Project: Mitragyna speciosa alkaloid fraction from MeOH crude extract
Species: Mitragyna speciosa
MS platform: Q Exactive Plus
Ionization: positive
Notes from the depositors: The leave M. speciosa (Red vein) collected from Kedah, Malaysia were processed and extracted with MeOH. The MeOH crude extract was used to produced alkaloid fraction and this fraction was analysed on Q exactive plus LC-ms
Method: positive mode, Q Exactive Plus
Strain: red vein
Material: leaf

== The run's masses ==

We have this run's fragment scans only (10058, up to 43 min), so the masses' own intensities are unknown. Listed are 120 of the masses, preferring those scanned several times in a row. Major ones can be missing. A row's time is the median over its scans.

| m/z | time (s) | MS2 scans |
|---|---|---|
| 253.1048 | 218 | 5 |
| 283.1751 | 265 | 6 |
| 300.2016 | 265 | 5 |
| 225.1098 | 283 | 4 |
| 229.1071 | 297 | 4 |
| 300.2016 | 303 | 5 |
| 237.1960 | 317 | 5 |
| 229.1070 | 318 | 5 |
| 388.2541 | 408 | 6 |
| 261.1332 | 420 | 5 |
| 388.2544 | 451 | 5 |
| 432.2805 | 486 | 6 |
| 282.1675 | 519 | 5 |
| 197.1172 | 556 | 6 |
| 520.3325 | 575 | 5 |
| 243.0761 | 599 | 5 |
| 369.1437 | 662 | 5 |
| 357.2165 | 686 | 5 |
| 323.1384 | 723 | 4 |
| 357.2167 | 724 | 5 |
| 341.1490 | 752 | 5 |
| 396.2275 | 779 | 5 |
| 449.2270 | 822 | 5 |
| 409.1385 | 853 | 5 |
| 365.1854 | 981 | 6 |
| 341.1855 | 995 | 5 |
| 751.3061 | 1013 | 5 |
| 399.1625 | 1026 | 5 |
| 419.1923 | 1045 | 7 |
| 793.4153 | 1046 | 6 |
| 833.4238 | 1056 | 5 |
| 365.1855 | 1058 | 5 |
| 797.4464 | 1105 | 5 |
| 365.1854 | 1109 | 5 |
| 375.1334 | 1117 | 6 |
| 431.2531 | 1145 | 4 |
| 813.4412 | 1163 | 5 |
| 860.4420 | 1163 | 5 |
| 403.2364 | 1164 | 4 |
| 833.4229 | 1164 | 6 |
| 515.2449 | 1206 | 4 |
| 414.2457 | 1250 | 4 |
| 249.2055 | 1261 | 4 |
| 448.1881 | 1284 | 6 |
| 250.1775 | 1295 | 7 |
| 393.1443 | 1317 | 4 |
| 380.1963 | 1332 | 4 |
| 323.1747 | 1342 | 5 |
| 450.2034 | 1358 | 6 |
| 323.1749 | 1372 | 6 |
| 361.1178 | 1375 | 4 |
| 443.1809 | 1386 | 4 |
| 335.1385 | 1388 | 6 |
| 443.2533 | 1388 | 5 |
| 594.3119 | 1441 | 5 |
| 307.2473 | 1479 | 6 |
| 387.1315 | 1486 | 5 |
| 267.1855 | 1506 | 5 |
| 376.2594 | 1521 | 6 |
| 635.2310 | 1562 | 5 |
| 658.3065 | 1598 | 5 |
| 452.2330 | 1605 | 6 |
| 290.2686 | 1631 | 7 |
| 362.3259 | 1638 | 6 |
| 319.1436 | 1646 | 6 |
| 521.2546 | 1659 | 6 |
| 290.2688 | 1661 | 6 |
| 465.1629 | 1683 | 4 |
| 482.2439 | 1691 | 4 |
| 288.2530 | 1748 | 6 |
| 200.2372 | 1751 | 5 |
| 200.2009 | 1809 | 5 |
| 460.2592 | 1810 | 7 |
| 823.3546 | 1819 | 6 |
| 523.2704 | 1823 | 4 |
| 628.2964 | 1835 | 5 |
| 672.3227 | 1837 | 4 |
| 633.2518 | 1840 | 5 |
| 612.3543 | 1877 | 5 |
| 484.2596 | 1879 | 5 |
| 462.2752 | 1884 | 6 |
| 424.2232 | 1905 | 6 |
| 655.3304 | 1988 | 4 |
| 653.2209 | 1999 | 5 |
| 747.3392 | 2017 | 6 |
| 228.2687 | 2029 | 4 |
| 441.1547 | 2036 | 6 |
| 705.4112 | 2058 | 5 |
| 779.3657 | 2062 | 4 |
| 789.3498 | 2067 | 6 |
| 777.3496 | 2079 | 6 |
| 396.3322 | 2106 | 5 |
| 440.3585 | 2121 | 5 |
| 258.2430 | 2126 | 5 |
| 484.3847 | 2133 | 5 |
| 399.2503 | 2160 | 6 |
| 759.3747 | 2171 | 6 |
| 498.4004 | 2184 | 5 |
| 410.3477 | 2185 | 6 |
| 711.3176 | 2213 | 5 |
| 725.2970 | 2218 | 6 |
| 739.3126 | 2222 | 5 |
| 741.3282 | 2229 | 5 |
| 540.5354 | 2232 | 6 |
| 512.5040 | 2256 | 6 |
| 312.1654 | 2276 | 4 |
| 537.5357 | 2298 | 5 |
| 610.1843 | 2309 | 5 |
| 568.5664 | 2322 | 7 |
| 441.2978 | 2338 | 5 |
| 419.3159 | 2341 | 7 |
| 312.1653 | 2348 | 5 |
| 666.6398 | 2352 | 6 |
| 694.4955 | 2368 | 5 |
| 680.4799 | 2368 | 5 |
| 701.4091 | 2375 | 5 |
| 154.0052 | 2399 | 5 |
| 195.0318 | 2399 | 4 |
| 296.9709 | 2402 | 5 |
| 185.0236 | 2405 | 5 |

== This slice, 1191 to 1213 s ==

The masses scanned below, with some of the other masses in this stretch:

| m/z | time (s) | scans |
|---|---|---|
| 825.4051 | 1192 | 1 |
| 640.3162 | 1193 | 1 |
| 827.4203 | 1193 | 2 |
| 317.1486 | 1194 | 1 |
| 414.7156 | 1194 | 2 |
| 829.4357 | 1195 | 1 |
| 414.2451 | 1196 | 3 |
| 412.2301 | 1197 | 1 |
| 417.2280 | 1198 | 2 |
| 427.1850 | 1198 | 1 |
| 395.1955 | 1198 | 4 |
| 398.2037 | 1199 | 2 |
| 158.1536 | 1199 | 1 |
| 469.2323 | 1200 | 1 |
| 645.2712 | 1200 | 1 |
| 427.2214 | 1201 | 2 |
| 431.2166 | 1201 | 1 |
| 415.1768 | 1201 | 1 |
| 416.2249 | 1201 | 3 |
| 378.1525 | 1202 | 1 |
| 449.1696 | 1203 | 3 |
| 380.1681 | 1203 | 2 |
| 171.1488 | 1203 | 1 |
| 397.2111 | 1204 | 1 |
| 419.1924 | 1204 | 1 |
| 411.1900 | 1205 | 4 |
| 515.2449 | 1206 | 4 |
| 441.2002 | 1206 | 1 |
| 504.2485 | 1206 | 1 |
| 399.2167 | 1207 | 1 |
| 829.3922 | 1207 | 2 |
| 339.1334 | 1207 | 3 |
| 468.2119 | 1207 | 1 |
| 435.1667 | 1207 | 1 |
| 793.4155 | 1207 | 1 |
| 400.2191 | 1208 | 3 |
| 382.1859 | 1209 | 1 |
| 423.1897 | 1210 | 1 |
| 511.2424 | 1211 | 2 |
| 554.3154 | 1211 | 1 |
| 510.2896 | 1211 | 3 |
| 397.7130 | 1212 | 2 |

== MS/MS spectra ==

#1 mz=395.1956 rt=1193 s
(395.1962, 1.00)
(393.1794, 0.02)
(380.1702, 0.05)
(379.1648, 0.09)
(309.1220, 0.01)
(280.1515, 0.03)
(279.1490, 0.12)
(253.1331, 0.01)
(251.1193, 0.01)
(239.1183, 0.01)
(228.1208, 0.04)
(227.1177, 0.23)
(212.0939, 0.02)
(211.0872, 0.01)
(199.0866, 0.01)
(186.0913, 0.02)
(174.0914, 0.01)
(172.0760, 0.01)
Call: Ion C23H27N2O4+, likely [M+H]+ of C23H26N2O4; structure open.
Candidates for C23H26N2O4 [M+H]+, with the chance of each: C=CC1CN2C=Cc3c([nH]c4cccc(OC)c34)C2CC1C(=COC)C(=O)OC (in silico) (0.11) | not listed (0.89)
Annotated peaks: 174.0914 C11H12NO+ | 186.0913 C12H12NO+ | 199.0866 C12H11N2O+ loss of C11H16O3 | 211.0872 C13H11N2O+ loss of C10H16O3 | 212.0939 C13H12N2O+• | 227.1177 C14H15N2O+ loss of C9H12O3 | 239.1183 C15H15N2O+ loss of C8H12O3 | 251.1193 C16H15N2O+ loss of C7H12O3 | 279.1490 C18H19N2O+ loss of C5H8O3 | 309.1220 C18H17N2O3+ loss of C5H10O | 379.1648 C22H23N2O4+ loss of CH4 | 395.1962 precursor

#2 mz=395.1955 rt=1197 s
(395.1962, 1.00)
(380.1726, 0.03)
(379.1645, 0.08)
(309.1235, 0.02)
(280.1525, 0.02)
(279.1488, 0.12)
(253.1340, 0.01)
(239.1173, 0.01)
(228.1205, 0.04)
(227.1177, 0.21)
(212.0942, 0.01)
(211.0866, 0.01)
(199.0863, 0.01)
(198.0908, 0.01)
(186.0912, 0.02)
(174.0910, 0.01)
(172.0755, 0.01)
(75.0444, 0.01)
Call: Ion C23H27N2O4+, likely [M+H]+ of C23H26N2O4; structure open.
Candidates for C23H26N2O4 [M+H]+, with the chance of each: C=CC1CN2C=Cc3c([nH]c4cccc(OC)c34)C2CC1C(=COC)C(=O)OC (in silico) (0.11) | not listed (0.89)
Annotated peaks: 75.0444 C3H7O2+ | 172.0755 C11H10NO+ | 186.0912 C12H12NO+ | 198.0908 C13H12NO+ loss of C10H15NO3 | 199.0863 C12H11N2O+ loss of C11H16O3 | 211.0866 C13H11N2O+ loss of C10H16O3 | 227.1177 C14H15N2O+ loss of C9H12O3 | 239.1173 C15H15N2O+ loss of C8H12O3 | 253.1340 C16H17N2O+ loss of C7H10O3 | 279.1488 C18H19N2O+ loss of C5H8O3 | 309.1235 C18H17N2O3+ loss of C5H10O | 379.1645 C22H23N2O4+ loss of CH4 | 380.1726 C22H24N2O4+• | 395.1962 precursor

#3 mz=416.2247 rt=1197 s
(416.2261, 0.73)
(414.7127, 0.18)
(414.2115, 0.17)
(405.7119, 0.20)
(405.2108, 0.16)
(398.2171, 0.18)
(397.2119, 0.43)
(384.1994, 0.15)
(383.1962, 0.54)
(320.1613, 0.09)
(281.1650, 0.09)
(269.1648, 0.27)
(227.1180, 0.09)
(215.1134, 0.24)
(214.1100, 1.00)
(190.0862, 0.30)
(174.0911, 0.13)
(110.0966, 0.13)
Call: [M+H]+ of C23H30N2O5; a weak lead is 7-Hydroxymitragynine, CCC1CN2CCC3(O)C(=Nc4cccc(OC)c43)C2CC1C(=COC)C(=O)OC or something close to it. The selected precursor is its M+1 isotope peak.

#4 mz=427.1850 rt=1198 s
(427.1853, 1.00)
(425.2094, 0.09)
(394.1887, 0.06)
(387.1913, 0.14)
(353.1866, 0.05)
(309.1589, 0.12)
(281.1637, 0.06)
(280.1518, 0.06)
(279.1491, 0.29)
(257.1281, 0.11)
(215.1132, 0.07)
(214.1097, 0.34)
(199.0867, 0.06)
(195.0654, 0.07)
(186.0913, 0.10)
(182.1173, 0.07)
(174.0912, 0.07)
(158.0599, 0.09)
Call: Likely calcium adduct ion: CaC17H31N4O6+.

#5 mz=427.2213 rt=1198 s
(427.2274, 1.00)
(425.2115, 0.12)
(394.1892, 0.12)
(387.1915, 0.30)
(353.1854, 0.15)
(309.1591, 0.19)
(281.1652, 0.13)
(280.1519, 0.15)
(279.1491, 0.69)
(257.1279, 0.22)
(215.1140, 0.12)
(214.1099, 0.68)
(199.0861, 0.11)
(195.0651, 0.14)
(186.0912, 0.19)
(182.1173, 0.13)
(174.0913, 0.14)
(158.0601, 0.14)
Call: Neutral losses: C6H10O4 to 281.1652. Formula: undetermined. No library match.

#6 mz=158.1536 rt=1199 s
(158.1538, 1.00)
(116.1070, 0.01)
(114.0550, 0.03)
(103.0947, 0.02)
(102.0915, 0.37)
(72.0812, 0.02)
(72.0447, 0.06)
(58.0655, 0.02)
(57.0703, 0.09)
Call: Ion C9H20NO+, likely [M+H]+ of C9H19NO; structure open.
Annotated peaks: 57.0703 C4H9+ loss of C5H11NO | 58.0655 C3H8N+ loss of C6H12O | 72.0447 C3H6NO+ loss of C6H14 | 72.0812 C4H10N+ loss of C5H10O | 102.0915 C5H12NO+ loss of C4H8 | 158.1538 precursor

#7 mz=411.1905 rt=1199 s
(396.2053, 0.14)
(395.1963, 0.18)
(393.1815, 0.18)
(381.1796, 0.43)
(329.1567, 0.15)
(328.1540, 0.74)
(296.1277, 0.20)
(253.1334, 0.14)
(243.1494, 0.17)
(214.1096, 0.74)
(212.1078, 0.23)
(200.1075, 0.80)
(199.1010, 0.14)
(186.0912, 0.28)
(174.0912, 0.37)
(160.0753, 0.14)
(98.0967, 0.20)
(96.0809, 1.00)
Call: Best ion formula, uncertain: C23H27N2O5+.
Annotated peaks: 96.0809 C6H10N+ | 98.0967 C6H12N+ | 160.0753 C10H10NO+ | 174.0912 C11H12NO+ | 186.0912 C12H12NO+ | 200.1075 C13H14NO+ | 212.1078 C14H14NO+ loss of C9H13NO4 | 214.1096 C13H14N2O+• | 243.1494 C15H19N2O+ loss of C8H8O4 | 253.1334 C16H17N2O+ loss of C7H10O4 | 296.1277 C18H18NO3+ loss of C5H9NO2 | 328.1540 C19H22NO4+ loss of C4H5NO | 381.1796 C22H25N2O4+ loss of CH2O | 393.1815 C23H25N2O4+ loss of H2O

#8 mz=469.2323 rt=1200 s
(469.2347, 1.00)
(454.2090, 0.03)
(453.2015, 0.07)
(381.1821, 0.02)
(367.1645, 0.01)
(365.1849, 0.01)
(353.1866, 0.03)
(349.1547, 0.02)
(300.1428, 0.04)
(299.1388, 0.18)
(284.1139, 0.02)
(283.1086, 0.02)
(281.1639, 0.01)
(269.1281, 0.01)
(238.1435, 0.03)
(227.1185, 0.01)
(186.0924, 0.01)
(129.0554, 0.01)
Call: Best ion formula, uncertain: C26H33N2O6+.
Annotated peaks: 129.0554 C6H9O3+ | 186.0924 C12H12NO+ | 227.1185 C14H15N2O+ | 238.1435 C13H20NO3+ | 269.1281 C16H17N2O2+ | 281.1639 C18H21N2O+ loss of C8H12O5 | 283.1086 C16H15N2O3+ loss of C10H18O3 | 284.1139 C13H18NO6+ loss of C13H15N | 299.1388 C17H19N2O3+ loss of C9H14O3 | 349.1547 C21H21N2O3+ loss of C5H12O3 | 353.1866 C21H25N2O3+ loss of C5H8O3 | 365.1849 C22H25N2O3+ loss of C4H8O3 | 367.1645 C21H23N2O4+ loss of C5H10O2 | 381.1821 C22H25N2O4+ loss of C4H8O2 | 453.2015 C25H29N2O6+ loss of CH4 | 454.2090 C25H30N2O6+• | 469.2347 precursor

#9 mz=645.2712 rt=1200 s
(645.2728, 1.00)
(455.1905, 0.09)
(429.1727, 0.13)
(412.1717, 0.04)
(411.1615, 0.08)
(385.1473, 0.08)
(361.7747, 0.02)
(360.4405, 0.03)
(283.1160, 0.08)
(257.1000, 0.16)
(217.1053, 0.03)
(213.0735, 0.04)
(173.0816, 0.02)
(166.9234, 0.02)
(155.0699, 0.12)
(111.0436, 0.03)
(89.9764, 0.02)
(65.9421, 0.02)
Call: Candidate ion formulas, none certain: C34H45O10S+, score 0.24; C28H46NaO15+, score 0.18. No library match.

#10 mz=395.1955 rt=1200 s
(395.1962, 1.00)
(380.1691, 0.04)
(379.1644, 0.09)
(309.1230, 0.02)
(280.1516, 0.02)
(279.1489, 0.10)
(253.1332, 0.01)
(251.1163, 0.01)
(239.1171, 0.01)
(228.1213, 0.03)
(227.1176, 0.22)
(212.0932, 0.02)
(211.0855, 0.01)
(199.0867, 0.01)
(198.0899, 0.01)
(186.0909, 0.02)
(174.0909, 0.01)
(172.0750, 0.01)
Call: Ion C23H27N2O4+, likely [M+H]+ of C23H26N2O4; structure open.
Candidates for C23H26N2O4 [M+H]+, with the chance of each: C=CC1CN2C=Cc3c([nH]c4cccc(OC)c34)C2CC1C(=COC)C(=O)OC (in silico) (0.11) | not listed (0.89)
Annotated peaks: 172.0750 C11H10NO+ | 174.0909 C11H12NO+ | 186.0909 C12H12NO+ | 199.0867 C12H11N2O+ loss of C11H16O3 | 211.0855 C13H11N2O+ loss of C10H16O3 | 227.1176 C14H15N2O+ loss of C9H12O3 | 239.1171 C15H15N2O+ loss of C8H12O3 | 279.1489 C18H19N2O+ loss of C5H8O3 | 309.1230 C18H17N2O3+ loss of C5H10O | 379.1644 C22H23N2O4+ loss of CH4 | 395.1962 precursor

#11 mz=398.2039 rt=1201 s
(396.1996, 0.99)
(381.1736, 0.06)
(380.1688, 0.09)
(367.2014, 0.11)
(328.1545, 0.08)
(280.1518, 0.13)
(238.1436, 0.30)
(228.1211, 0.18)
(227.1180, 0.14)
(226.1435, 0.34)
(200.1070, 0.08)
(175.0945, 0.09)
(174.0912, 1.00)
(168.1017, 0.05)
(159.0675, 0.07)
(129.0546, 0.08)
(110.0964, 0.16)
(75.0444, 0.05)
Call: Fragments with one fitting formula: 110.0964 C7H12N+, 75.0444 C3H7O2+. Formula: undetermined. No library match.

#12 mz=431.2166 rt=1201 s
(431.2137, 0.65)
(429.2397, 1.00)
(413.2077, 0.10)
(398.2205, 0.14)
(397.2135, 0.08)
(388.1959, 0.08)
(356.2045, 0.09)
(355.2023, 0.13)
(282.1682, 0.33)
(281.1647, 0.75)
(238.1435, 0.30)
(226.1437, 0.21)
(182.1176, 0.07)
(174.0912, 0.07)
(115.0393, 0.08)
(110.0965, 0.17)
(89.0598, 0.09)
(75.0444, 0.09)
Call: Neutral losses: H2O to 413.2077. Fragments with one fitting formula: 115.0393 C5H7O3+, 110.0965 C7H12N+, 89.0598 C4H9O2+, 75.0444 C3H7O2+. Formula: undetermined. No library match.

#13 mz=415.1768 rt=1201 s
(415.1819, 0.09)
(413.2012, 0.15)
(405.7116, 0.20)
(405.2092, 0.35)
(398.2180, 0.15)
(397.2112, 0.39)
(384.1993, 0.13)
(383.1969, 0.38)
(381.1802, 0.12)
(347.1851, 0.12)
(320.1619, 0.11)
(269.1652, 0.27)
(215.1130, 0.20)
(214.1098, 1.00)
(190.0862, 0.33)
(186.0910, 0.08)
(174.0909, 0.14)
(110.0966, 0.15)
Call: Fragments with one fitting formula: 110.0966 C7H12N+. Formula: undetermined. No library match.

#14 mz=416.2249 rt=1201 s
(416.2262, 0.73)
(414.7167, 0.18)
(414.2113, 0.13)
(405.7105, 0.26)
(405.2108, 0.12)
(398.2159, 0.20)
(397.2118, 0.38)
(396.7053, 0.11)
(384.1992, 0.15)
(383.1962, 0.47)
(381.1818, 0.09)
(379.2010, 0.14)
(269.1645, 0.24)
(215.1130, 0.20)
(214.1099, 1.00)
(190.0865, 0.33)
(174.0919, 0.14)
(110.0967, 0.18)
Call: [M+H]+ of C23H30N2O5; a weak lead is 7-Hydroxymitragynine, CCC1CN2CCC3(O)C(=Nc4cccc(OC)c43)C2CC1C(=COC)C(=O)OC or something close to it. The selected precursor is its M+1 isotope peak.

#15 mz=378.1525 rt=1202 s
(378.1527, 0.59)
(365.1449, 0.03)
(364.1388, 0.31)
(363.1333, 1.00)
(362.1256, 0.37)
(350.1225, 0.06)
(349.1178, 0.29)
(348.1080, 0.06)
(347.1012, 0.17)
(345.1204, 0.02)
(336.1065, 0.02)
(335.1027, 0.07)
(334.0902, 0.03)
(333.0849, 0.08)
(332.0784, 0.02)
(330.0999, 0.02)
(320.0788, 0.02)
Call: Candidate ion formulas, none certain: C19H24NO7+, score 0.21. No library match.

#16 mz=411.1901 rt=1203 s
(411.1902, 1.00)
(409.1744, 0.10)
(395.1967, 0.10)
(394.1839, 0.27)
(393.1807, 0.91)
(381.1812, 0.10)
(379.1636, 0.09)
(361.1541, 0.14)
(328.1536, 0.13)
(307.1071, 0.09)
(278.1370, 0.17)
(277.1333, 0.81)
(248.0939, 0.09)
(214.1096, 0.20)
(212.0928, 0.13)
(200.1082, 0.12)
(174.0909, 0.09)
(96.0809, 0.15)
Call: Best ion formula, uncertain: C23H27N2O5+.
Candidates for C23H26N2O5 [M+H]+, with the chance of each: Pseudobrucine, COc1cc2c(cc1OC)C13CCN4CC5=CCOC6CC(=O)N2C1C6C5CC43O (0.13) | isobrucine N-oxide, COc1cc2c(cc1OC)C13CC[N+]4([O-])CC(=CCO)C(CC14)C1=CCC(=O)N2C13 (0.05) | not listed (0.82)
Annotated peaks: 96.0809 C6H10N+ | 174.0909 C11H12NO+ | 200.1082 C13H14NO+ | 212.0928 C10H14NO4+ loss of C13H13NO | 214.1096 C13H14N2O+• | 248.0939 C16H12N2O+• | 277.1333 C18H17N2O+ loss of C5H10O4 | 307.1071 C18H15N2O3+ loss of C5H12O2 | 328.1536 C19H22NO4+ loss of C4H5NO | 361.1541 C22H21N2O3+ | 379.1636 C22H23N2O4+ loss of CH4O | 381.1812 C22H25N2O4+ loss of CH2O | 393.1807 C23H25N2O4+ loss of H2O | 411.1902 precursor

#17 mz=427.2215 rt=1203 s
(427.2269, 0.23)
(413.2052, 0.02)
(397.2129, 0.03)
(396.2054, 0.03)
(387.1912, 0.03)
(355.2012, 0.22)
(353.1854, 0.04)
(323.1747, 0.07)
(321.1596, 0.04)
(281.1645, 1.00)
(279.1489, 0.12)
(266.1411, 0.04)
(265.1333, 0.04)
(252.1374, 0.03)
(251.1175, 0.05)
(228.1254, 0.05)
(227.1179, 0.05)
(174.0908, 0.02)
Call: Neutral losses: C6H10O4 to 281.1645. Candidate ion formulas, none certain: C24H31N2O5+, score 0.19. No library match.

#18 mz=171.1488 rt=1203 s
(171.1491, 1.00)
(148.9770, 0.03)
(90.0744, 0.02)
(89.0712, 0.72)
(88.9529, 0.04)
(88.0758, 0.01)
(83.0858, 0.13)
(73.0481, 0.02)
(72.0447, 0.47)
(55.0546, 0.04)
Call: Ion C9H19N2O+, likely [M+H]+ of C9H18N2O; structure open.
Candidates for C9H18N2O [M+H]+, with the chance of each: 3-Cyclohexyl-1,1-dimethylurea, CN(C)C(=O)NC1CCCCC1 (0.14) | not listed (0.86)
Annotated peaks: 55.0546 C4H7+ loss of C5H12N2O | 72.0447 C3H6NO+ loss of C6H13N | 83.0858 C6H11+ loss of C3H8N2O | 89.0712 C3H9N2O+ loss of C6H10 | 171.1491 precursor

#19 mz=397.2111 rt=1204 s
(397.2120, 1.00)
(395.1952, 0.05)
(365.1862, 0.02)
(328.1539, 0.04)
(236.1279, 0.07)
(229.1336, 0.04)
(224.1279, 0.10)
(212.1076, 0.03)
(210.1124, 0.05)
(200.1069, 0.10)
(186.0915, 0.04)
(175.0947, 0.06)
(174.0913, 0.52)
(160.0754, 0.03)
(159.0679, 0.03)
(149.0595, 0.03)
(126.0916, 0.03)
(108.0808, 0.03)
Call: [M+H]+ of C23H28N2O4; a weak lead is Paynantheine, C=CC1CN2CCc3c([nH]c4cccc(OC)c34)C2CC1C(=COC)C(=O)OC or something close to it. Class: Corynanthean-type alkaloids.
Candidates for C23H28N2O4 [M+H]+, with the chance of each: Paynantheine, C=CC1CN2CCc3c([nH]c4cccc(OC)c34)C2CC1C(=COC)C(=O)OC (0.33) | not listed (0.67)
Annotated peaks: 108.0808 C7H10N+ | 126.0916 C7H12NO+ | 149.0595 C9H9O2+ | 160.0754 C10H10NO+ | 174.0913 C11H12NO+ | 186.0915 C12H12NO+ | 200.1069 C13H14NO+ loss of C10H15NO3 | 210.1124 C11H16NO3+ loss of C12H13NO | 212.1076 C14H14NO+ loss of C9H15NO3 | 224.1279 C12H18NO3+ loss of C11H11NO | 229.1336 C14H17N2O+ loss of C9H12O3 | 236.1279 C13H18NO3+ loss of C10H11NO | 328.1539 C19H22NO4+ loss of C4H7N | 365.1862 C22H25N2O3+ loss of CH4O | 397.2120 precursor

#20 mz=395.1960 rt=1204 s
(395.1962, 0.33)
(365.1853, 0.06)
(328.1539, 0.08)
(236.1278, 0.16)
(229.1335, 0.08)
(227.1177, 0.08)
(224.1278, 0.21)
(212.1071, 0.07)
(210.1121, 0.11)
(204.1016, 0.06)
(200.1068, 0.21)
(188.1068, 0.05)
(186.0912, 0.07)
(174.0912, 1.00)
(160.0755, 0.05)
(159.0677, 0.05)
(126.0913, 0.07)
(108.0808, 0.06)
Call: Ion C23H27N2O4+, likely [M+H]+ of C23H26N2O4; structure open.
Annotated peaks: 108.0808 C7H10N+ | 126.0913 C7H12NO+ | 160.0755 C10H10NO+ | 174.0912 C11H12NO+ | 186.0912 C12H12NO+ | 188.1068 C12H14NO+ | 200.1068 C13H14NO+ loss of C10H13NO3 | 204.1016 C12H14NO2+ loss of C11H13NO2 | 210.1121 C11H16NO3+ loss of C12H11NO | 212.1071 C14H14NO+ loss of C9H13NO3 | 224.1278 C12H18NO3+ loss of C11H9NO | 227.1177 C14H15N2O+ loss of C9H12O3 | 229.1335 C14H17N2O+ loss of C9H10O3 | 236.1278 C13H18NO3+ loss of C10H9NO | 328.1539 C19H22NO4+ loss of C4H5N | 365.1853 C22H25N2O3+ loss of CH2O | 395.1962 precursor

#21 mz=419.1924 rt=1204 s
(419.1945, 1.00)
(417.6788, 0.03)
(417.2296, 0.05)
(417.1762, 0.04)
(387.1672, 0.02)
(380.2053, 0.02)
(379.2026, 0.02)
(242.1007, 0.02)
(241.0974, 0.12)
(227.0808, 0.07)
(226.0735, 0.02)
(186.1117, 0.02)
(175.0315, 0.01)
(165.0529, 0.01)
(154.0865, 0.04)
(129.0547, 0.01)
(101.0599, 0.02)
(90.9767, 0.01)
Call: Ion C23H28N2NaO4+, likely [M+Na]+ of C23H28N2O4; structure open. This ion alone may not settle the call.
Annotated peaks: 101.0599 C5H9O2+ | 129.0547 C6H9O3+ | 154.0865 C8H12NO2+ | 165.0529 C7H10NaO3+ | 186.1117 C9H16NO3+ | 226.0735 C13H10N2O2+• | 227.0808 C13H11N2O2+ loss of C10H17NaO2 | 241.0974 C14H13N2O2+ loss of C9H15NaO2 | 379.2026 C23H27N2O3+ loss of HNaO | 387.1672 C22H24N2NaO3+ loss of CH4O | 419.1945 precursor

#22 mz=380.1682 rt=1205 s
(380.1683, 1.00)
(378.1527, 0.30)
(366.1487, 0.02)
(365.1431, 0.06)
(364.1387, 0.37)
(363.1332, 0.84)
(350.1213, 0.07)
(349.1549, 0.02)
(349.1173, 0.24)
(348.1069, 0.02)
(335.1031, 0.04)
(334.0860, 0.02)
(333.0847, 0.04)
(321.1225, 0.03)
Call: Candidate ion formulas, none certain: C19H26NO7+, score 0.14. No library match.

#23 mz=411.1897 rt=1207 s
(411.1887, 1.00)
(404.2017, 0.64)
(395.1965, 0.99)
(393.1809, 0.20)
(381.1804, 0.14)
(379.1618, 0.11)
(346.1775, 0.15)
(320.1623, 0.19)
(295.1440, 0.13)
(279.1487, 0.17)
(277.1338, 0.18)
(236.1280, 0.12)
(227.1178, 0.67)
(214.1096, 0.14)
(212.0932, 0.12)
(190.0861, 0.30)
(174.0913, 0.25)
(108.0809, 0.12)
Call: Neutral losses: H2O to 393.1809, CH2O to 381.1804, C5H8O4 to 279.1487. Fragments with one fitting formula: 108.0809 C7H10N+. Formula: undetermined. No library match.

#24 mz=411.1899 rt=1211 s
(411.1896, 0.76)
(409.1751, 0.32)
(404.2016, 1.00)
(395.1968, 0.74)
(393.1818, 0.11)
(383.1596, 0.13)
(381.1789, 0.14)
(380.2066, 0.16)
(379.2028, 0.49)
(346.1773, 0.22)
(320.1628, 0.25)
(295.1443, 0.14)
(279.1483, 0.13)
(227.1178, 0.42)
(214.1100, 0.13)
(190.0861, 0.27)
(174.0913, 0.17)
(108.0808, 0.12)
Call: Best ion formula, uncertain: C23H27N2O5+.

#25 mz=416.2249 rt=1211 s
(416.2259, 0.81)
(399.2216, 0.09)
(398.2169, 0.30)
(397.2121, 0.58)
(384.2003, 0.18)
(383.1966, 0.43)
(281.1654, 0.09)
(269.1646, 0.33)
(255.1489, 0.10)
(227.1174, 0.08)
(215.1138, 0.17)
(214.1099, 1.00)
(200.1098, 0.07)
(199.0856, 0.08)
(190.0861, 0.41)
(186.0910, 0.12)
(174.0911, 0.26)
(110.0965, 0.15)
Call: [M+H]+ of C23H30N2O5; a weak lead is 7-Hydroxymitragynine, CCC1CN2CCC3(O)C(=Nc4cccc(OC)c43)C2CC1C(=COC)C(=O)OC or something close to it. The selected precursor is its M+1 isotope peak.

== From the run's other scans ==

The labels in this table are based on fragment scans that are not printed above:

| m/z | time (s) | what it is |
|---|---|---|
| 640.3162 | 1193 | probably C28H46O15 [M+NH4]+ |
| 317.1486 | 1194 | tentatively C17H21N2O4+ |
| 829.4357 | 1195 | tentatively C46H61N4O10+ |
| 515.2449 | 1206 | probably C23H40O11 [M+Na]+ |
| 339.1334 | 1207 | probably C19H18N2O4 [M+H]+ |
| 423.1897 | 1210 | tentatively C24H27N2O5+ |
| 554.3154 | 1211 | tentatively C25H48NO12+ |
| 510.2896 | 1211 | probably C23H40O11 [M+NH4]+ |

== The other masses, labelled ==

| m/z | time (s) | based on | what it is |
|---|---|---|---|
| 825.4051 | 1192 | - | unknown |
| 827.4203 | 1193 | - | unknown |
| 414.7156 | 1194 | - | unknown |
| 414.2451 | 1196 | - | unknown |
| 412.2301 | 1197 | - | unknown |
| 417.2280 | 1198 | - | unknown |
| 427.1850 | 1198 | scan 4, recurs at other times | probably a calcium adduct ion (perhaps background, or a peak's tail) |
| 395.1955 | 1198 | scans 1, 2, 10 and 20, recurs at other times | probably C23H26N2O4 [M+H]+ (perhaps background, or a peak's tail) |
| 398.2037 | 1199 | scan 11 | unknown |
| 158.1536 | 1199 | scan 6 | probably C9H19NO [M+H]+ |
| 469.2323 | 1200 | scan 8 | tentatively C26H33N2O6+ |
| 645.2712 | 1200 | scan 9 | unknown |
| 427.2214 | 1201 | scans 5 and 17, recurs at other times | unknown (perhaps background, or a peak's tail) |
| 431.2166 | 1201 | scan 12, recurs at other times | unknown (perhaps background, or a peak's tail) |
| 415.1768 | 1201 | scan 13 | unknown |
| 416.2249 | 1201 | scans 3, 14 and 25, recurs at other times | perhaps an isotope peak of C23H31N2O5+ (perhaps background, or a peak's tail) |
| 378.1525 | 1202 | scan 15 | unknown |
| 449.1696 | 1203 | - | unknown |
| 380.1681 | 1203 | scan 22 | unknown |
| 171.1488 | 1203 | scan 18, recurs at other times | probably C9H18N2O [M+H]+ (perhaps background, or a peak's tail) |
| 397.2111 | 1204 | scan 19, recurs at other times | tentatively Paynantheine or an isomer, C23H28N2O4 [M+H]+ (perhaps background, or a peak's tail) |
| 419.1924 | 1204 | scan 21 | probably C23H28N2O4 [M+Na]+ |
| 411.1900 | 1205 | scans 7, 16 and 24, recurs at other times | tentatively C23H27N2O5+ (perhaps background, or a peak's tail) |
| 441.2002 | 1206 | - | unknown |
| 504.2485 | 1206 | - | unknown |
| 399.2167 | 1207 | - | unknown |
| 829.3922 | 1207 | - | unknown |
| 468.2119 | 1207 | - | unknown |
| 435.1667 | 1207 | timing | probably [M+K]+ of the molecule that gives 419.1924 (C23H28N2O4) |
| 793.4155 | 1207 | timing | probably [2M+H]+ of the molecule that gives 419.1924 (C23H28N2O4) |
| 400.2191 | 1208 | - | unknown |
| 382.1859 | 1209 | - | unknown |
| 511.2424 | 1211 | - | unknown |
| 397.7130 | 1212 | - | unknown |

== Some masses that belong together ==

- At 1204 s, 3 masses probably come from one molecule, C23H28N2O4: 419.1924 [M+Na]+, 435.1667 [M+K]+ and 793.4155 [2M+H]+.